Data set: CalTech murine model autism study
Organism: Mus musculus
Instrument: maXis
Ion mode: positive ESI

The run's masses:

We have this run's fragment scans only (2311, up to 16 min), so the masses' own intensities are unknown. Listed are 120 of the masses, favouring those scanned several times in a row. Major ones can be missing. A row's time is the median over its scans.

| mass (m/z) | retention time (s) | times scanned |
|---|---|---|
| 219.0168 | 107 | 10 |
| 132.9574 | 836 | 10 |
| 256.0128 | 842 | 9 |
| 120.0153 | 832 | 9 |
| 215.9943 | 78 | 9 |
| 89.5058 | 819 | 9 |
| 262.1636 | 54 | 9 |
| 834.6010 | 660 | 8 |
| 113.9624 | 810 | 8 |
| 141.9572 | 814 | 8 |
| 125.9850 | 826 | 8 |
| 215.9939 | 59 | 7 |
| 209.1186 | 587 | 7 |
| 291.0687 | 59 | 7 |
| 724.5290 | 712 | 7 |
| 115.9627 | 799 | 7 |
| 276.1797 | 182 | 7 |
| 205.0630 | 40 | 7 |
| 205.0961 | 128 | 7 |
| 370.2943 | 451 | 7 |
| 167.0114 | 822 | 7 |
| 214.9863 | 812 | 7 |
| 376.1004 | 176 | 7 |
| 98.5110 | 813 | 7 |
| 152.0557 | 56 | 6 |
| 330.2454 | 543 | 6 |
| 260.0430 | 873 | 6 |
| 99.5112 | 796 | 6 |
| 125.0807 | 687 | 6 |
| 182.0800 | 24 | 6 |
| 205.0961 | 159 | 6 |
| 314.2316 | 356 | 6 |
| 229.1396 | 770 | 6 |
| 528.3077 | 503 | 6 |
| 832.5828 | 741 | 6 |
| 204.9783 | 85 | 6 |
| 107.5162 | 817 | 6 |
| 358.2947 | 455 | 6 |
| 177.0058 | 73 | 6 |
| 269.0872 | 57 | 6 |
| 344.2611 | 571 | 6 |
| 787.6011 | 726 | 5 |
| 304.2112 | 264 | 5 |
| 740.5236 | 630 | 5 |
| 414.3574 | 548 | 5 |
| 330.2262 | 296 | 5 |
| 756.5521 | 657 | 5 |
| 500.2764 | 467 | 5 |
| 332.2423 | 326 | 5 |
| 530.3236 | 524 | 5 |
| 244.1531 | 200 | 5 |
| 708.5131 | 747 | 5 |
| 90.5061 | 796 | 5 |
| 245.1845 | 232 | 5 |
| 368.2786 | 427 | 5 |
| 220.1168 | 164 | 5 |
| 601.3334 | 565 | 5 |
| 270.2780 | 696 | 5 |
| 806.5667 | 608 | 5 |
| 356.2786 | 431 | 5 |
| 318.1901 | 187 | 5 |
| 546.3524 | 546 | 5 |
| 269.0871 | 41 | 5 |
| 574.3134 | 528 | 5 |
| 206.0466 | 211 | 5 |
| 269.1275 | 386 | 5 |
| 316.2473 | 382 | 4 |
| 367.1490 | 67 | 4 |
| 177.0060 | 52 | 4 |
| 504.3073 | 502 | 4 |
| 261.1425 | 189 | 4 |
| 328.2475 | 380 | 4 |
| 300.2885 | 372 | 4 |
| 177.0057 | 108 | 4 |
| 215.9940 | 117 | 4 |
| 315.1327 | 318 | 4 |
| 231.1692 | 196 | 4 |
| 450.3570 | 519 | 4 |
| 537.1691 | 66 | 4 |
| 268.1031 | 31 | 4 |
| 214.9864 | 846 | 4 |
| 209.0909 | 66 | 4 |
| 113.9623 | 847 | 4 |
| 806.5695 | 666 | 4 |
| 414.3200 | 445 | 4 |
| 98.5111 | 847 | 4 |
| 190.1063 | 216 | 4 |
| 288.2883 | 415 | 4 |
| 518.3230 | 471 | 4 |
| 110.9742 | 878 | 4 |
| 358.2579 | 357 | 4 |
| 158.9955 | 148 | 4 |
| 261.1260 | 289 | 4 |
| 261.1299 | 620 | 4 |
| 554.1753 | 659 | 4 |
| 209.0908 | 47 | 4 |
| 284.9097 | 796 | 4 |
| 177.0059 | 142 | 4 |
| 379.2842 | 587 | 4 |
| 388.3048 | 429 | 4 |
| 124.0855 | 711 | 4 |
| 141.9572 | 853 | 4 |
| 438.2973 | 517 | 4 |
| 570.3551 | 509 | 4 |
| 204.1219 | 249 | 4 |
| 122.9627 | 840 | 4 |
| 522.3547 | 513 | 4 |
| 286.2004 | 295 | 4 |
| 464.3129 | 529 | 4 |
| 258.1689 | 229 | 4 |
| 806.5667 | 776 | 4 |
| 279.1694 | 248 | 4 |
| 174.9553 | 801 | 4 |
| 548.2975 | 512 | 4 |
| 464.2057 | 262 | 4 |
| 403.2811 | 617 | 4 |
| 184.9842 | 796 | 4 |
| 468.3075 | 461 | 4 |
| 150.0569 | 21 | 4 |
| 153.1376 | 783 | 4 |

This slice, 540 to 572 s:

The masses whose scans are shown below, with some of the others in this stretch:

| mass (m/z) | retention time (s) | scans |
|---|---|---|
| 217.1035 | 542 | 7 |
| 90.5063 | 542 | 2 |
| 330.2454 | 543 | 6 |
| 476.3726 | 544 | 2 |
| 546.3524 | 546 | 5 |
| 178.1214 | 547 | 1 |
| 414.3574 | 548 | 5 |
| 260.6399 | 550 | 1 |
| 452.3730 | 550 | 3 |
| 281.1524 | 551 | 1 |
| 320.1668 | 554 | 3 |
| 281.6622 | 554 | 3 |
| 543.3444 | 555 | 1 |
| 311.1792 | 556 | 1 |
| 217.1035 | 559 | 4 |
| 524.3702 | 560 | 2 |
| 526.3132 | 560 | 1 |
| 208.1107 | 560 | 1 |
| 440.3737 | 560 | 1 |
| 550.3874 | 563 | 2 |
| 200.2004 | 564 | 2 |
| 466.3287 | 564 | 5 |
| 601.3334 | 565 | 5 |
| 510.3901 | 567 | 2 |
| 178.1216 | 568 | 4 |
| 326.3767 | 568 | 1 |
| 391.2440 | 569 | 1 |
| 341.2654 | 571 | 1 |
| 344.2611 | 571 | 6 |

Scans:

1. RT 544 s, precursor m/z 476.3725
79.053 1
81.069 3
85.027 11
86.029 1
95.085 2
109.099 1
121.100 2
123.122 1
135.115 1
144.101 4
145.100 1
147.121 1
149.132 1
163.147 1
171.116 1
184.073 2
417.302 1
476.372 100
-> The ion is C29H50NO4+. Likely class: Fatty Acyls.
Annotated peaks:
- m/z 476.372 precursor
- m/z 171.116 C13H15+
- m/z 163.147 C12H19+
- m/z 149.132 C11H17+
- m/z 145.100 C11H13+
- m/z 144.101 C7H14NO2+
- m/z 135.115 C10H15+
- m/z 121.100 C9H13+
- m/z 95.085 C7H11+
- m/z 85.027 C4H5O2+
- m/z 81.069 C6H9+
- m/z 79.053 C6H7+

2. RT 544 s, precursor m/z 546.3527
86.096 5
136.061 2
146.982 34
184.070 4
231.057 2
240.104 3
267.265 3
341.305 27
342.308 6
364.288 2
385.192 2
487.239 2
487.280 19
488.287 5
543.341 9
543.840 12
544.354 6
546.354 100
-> Mass differences fit C3H9N to 487.280. By mass alone: 86.096 C5H12N+. No formula scored well. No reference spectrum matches.

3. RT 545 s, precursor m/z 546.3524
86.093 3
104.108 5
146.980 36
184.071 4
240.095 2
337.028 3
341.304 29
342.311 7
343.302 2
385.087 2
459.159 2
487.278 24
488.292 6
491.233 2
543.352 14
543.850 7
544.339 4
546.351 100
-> Probably LPC 18:0, C26H54NO7P, as [M+Na]+.
Annotated peaks:
- m/z 546.351 precursor
- m/z 487.278 C23H45NaO7P+
- m/z 146.980 C2H5NaO4P+

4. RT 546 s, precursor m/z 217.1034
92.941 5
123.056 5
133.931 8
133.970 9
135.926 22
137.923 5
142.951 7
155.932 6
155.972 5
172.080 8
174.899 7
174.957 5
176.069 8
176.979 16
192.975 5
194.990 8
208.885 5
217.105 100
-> Likely inorganic or metal-containing ion. A better scan would help confirm this.

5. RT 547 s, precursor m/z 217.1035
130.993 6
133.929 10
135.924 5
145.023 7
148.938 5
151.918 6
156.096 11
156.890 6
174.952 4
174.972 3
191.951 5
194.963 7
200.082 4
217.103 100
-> Likely inorganic or metal-containing ion. A better scan would help confirm this.

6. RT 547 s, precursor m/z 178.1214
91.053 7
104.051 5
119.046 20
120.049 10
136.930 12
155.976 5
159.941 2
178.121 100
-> The ion is C11H16NO+. A better scan would help confirm this.

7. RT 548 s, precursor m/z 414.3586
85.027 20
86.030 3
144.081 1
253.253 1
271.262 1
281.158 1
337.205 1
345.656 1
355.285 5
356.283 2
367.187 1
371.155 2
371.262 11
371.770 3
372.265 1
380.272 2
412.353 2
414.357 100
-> Tentative composition C24H48NO4+.

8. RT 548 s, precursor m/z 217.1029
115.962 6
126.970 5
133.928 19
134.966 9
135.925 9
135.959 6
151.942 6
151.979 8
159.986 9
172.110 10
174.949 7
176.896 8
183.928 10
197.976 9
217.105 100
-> Likely inorganic or metal-containing ion. A better scan would help confirm this.

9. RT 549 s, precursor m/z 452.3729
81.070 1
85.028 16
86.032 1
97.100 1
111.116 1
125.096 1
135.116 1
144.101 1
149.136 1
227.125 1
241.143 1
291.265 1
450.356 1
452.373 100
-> The ion is C27H50NO4+. Likely class: Fatty Acyls.
Annotated peaks:
- m/z 452.373 precursor
- m/z 291.265 C20H35O+
- m/z 241.143 C13H21O4+
- m/z 227.125 C12H19O4+
- m/z 144.101 C7H14NO2+
- m/z 125.096 C8H13O+
- m/z 111.116 C8H15+
- m/z 97.100 C7H13+
- m/z 85.028 C4H5O2+
- m/z 81.070 C6H9+

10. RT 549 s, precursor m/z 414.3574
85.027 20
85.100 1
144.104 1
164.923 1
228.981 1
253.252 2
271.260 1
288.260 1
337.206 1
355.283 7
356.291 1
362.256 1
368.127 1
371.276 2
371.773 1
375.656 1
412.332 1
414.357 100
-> Tentative composition C24H48NO4+. A better scan would help confirm this.
Annotated peaks:
- m/z 414.357 precursor
- m/z 355.283 C21H39O4+
- m/z 253.252 C17H33O+
- m/z 85.100 C6H13+
- m/z 85.027 C4H5O2+

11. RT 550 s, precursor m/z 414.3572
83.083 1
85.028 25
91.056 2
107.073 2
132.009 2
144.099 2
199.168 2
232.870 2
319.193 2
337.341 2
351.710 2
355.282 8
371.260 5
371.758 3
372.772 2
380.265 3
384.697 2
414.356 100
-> [M+H]+ of CAR 17:0, C24H47NO4 (rule-based lipid annotation).
Annotated peaks:
- m/z 414.356 precursor
- m/z 355.282 C21H39O4+
- m/z 199.168 C12H23O2+
- m/z 85.028 C4H5O2+

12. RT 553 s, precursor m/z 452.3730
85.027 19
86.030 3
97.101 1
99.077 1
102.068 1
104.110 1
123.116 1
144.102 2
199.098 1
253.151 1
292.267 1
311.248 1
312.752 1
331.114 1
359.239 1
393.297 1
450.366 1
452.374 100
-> Level 3: CAR 20:2 | C27H49NO4 | [M+H]+. The chain is known only by its carbons and double bonds.
Annotated peaks:
- m/z 452.374 precursor
- m/z 393.297 C24H41O4+
- m/z 144.102 C7H14NO2+
- m/z 123.116 C9H15+
- m/z 97.101 C7H13+
- m/z 85.027 C4H5O2+

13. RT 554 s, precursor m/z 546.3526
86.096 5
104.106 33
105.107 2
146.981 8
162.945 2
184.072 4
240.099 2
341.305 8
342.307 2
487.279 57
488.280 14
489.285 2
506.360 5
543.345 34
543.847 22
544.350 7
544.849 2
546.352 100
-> Probably LPC 18:0, C26H54NO7P, as [M+Na]+.
Annotated peaks:
- m/z 546.352 precursor
- m/z 506.360 C26H53NO6P+
- m/z 487.279 C23H45NaO7P+
- m/z 146.981 C2H5NaO4P+
- m/z 104.106 C5H14NO+
- m/z 86.096 C5H12N+

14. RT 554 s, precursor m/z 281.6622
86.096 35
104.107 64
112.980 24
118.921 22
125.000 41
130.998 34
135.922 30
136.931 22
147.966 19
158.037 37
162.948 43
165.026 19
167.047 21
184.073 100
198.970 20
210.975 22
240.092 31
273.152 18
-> No formula scored well. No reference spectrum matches.

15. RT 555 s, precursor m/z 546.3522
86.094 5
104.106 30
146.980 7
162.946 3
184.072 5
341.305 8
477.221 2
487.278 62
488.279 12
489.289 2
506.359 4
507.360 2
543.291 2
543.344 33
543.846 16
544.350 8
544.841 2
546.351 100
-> Probably LPC 18:0, C26H54NO7P, as [M+Na]+.
Annotated peaks:
- m/z 546.351 precursor
- m/z 506.359 C26H53NO6P+
- m/z 487.278 C23H45NaO7P+
- m/z 341.305 C24H39N+•
- m/z 146.980 C2H5NaO4P+
- m/z 104.106 C5H14NO+

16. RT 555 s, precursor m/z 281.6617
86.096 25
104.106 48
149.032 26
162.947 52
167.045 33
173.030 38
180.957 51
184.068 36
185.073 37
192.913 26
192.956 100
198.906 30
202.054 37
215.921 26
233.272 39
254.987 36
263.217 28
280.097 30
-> No formula scored well. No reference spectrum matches.

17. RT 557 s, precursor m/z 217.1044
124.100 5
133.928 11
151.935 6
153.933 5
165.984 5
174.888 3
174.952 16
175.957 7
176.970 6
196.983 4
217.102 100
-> Likely inorganic or metal-containing ion. A better scan would help confirm this.

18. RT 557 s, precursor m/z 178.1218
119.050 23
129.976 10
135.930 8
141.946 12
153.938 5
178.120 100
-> The ion is C11H16NO+. A better scan would help confirm this.

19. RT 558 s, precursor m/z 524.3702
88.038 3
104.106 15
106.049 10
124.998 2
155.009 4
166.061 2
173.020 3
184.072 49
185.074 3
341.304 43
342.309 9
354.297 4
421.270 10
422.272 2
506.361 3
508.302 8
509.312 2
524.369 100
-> [M+H]+ of LPC 18:0, C26H54NO7P (rule-based lipid annotation). The spectrum gives chain length, not branching or attachment site.
Annotated peaks:
- m/z 524.369 precursor
- m/z 354.297 C21H40NO3+
- m/z 341.304 C21H41O3+
- m/z 184.072 C5H15NO4P+
- m/z 173.020 C3H10O6P+
- m/z 166.061 C5H13NO3P+
- m/z 155.009 C3H8O5P+
- m/z 124.998 C2H6O4P+
- m/z 106.049 C3H8NO3+
- m/z 104.106 C5H14NO+
- m/z 88.038 C3H6NO2+

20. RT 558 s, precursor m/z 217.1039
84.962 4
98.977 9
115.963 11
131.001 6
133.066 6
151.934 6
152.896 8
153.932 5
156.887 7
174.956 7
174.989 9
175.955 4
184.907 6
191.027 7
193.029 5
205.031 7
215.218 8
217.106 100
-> Likely inorganic or metal-containing ion. A better scan would help confirm this.

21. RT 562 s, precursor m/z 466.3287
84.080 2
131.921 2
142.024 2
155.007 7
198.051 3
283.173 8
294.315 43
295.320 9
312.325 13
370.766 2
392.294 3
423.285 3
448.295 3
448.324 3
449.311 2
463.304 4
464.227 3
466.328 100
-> [M+H]+ of C23H48NO6P. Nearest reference: LPE O-18:1; the fit is partial. Double-bond position and branching are not determined.
Annotated peaks:
- m/z 466.328 precursor
- m/z 312.325 C20H42NO+
- m/z 294.315 C20H40N+
- m/z 198.051 C5H13NO5P+

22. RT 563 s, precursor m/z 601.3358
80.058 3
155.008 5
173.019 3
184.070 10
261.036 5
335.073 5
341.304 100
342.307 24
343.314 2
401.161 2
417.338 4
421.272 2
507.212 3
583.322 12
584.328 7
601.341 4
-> Lipid LPI 18:0 (C27H53O12P, [M+H]+); chains and positions are not fixed.
Annotated peaks:
- m/z 583.322 C27H52O11P+
- m/z 341.304 C21H41O3+
- m/z 335.073 C9H20O11P+

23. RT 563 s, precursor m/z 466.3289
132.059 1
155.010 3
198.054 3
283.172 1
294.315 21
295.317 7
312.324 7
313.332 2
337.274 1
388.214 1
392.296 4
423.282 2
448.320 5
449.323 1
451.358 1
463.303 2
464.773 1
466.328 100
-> Likely formula C23H48NO6P ([M+H]+, ion C23H49NO6P+). Likely class: Glycerophospholipids.
Annotated peaks:
- m/z 466.328 precursor
- m/z 423.282 C21H44O6P+
- m/z 312.324 C20H42NO+
- m/z 294.315 C20H40N+
- m/z 155.010 C3H8O5P+
Ranked candidates for C23H48NO6P [M+H]+:
- CCCCCCCCC=CCCCCCCCCNCCOP(=O)(O)OCC(O)CO (in silico) (0.09)
- not listed (0.91)

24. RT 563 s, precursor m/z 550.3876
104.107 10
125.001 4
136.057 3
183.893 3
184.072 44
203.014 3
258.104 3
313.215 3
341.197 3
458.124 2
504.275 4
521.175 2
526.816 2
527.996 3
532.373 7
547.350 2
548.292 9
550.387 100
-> Tentatively the lipid LPC 20:1 (C28H56NO7P, [M+H]+).
Annotated peaks:
- m/z 550.387 precursor
- m/z 532.373 C28H55NO6P+
- m/z 184.072 C5H15NO4P+
- m/z 104.107 C5H14NO+

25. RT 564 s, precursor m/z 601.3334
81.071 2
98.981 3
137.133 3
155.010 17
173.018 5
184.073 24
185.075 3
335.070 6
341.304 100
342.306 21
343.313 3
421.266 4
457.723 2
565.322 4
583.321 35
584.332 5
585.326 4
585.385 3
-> Probably LPI 18:0, C27H53O12P, as [M+H]+.
Annotated peaks:
- m/z 583.321 C27H52O11P+
- m/z 421.266 C21H42O6P+
- m/z 341.304 C21H41O3+
- m/z 335.070 C9H20O11P+
- m/z 155.010 C3H8O5P+

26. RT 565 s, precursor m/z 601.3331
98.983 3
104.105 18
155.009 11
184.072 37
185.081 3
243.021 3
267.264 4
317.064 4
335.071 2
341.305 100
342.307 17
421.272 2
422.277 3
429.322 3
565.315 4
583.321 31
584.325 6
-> Mass differences fit H2O to 583.321. By mass alone: 104.105 C5H14NO+. Often a marker: 104.105 (choline); isomers are possible. No formula scored well. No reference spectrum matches.

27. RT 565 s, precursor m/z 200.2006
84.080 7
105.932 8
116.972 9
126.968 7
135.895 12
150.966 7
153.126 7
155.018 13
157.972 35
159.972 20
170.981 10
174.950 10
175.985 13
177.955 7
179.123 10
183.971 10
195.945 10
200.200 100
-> Tentative composition C12H26NO+. Some main peaks are unassigned, so the spectrum may be mixed.

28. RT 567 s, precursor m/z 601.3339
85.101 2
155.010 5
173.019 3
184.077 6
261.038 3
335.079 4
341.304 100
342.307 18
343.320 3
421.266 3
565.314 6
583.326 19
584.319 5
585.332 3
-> Lipid LPI 18:0 (C27H53O12P, [M+H]+); chains and positions are not fixed.
Annotated peaks:
- m/z 341.304 C21H41O3+
- m/z 155.010 C3H8O5P+

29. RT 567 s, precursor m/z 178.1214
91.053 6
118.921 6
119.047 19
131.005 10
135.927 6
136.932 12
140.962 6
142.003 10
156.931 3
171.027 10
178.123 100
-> Mass differences fit C3H9N to 119.047. By mass alone: 91.053 C7H7+. Often a marker: 91.053 (benzyl or tropylium); isomers are possible. No formula scored well. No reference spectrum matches.

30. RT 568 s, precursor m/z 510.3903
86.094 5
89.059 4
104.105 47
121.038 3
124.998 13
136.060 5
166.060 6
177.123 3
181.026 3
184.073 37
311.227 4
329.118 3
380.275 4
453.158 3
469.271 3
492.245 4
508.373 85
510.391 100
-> The ion is C26H57NO6P+. Likely class: Glycerophospholipids.
Annotated peaks:
- m/z 510.391 precursor
- m/z 166.060 C5H13NO3P+
- m/z 124.998 C2H6O4P+
- m/z 104.105 C5H14NO+

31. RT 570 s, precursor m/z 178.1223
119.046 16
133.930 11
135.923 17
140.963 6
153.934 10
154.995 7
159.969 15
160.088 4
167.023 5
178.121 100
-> Tentative composition C11H16NO+.

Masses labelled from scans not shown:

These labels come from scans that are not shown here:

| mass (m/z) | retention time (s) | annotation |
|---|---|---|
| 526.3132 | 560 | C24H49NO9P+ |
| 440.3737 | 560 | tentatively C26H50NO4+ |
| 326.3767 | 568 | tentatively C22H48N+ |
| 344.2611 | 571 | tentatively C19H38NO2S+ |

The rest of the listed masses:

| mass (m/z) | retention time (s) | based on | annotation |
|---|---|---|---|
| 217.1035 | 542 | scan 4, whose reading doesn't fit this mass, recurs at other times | unlabelled (perhaps background, or a peak's tail) |
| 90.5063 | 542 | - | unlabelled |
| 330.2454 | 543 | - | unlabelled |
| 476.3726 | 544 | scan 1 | C29H50NO4+ |
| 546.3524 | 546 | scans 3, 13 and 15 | likely LPC 18:0, C26H54NO7P [M+Na]+ |
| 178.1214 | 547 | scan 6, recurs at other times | probably C11H16NO+ (perhaps background, or a peak's tail) |
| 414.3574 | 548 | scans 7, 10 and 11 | CAR 17:0, C24H47NO4 [M+H]+ |
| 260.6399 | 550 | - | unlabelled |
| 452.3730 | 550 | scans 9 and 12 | CAR 20:2, C27H49NO4 [M+H]+ |
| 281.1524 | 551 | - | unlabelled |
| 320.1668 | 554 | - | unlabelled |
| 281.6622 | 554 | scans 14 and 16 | unlabelled |
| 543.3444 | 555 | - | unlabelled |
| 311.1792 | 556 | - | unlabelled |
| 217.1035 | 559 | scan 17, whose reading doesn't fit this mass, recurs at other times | unlabelled (perhaps background, or a peak's tail) |
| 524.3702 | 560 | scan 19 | LPC 18:0, C26H54NO7P [M+H]+ |
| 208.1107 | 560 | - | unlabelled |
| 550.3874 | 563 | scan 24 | tentatively LPC 20:1, C28H56NO7P [M+H]+ |
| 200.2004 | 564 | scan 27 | tentatively C12H26NO+ (the spectrum may be mixed) |
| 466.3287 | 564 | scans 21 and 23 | tentatively LPE O-18:1 or an isomer, C23H48NO6P [M+H]+ |
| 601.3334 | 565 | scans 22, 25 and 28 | LPI 18:0, C27H53O12P [M+H]+ |
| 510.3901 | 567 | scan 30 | C26H57NO6P+ |
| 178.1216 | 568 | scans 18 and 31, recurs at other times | probably C11H16NO+ (perhaps background, or a peak's tail) |
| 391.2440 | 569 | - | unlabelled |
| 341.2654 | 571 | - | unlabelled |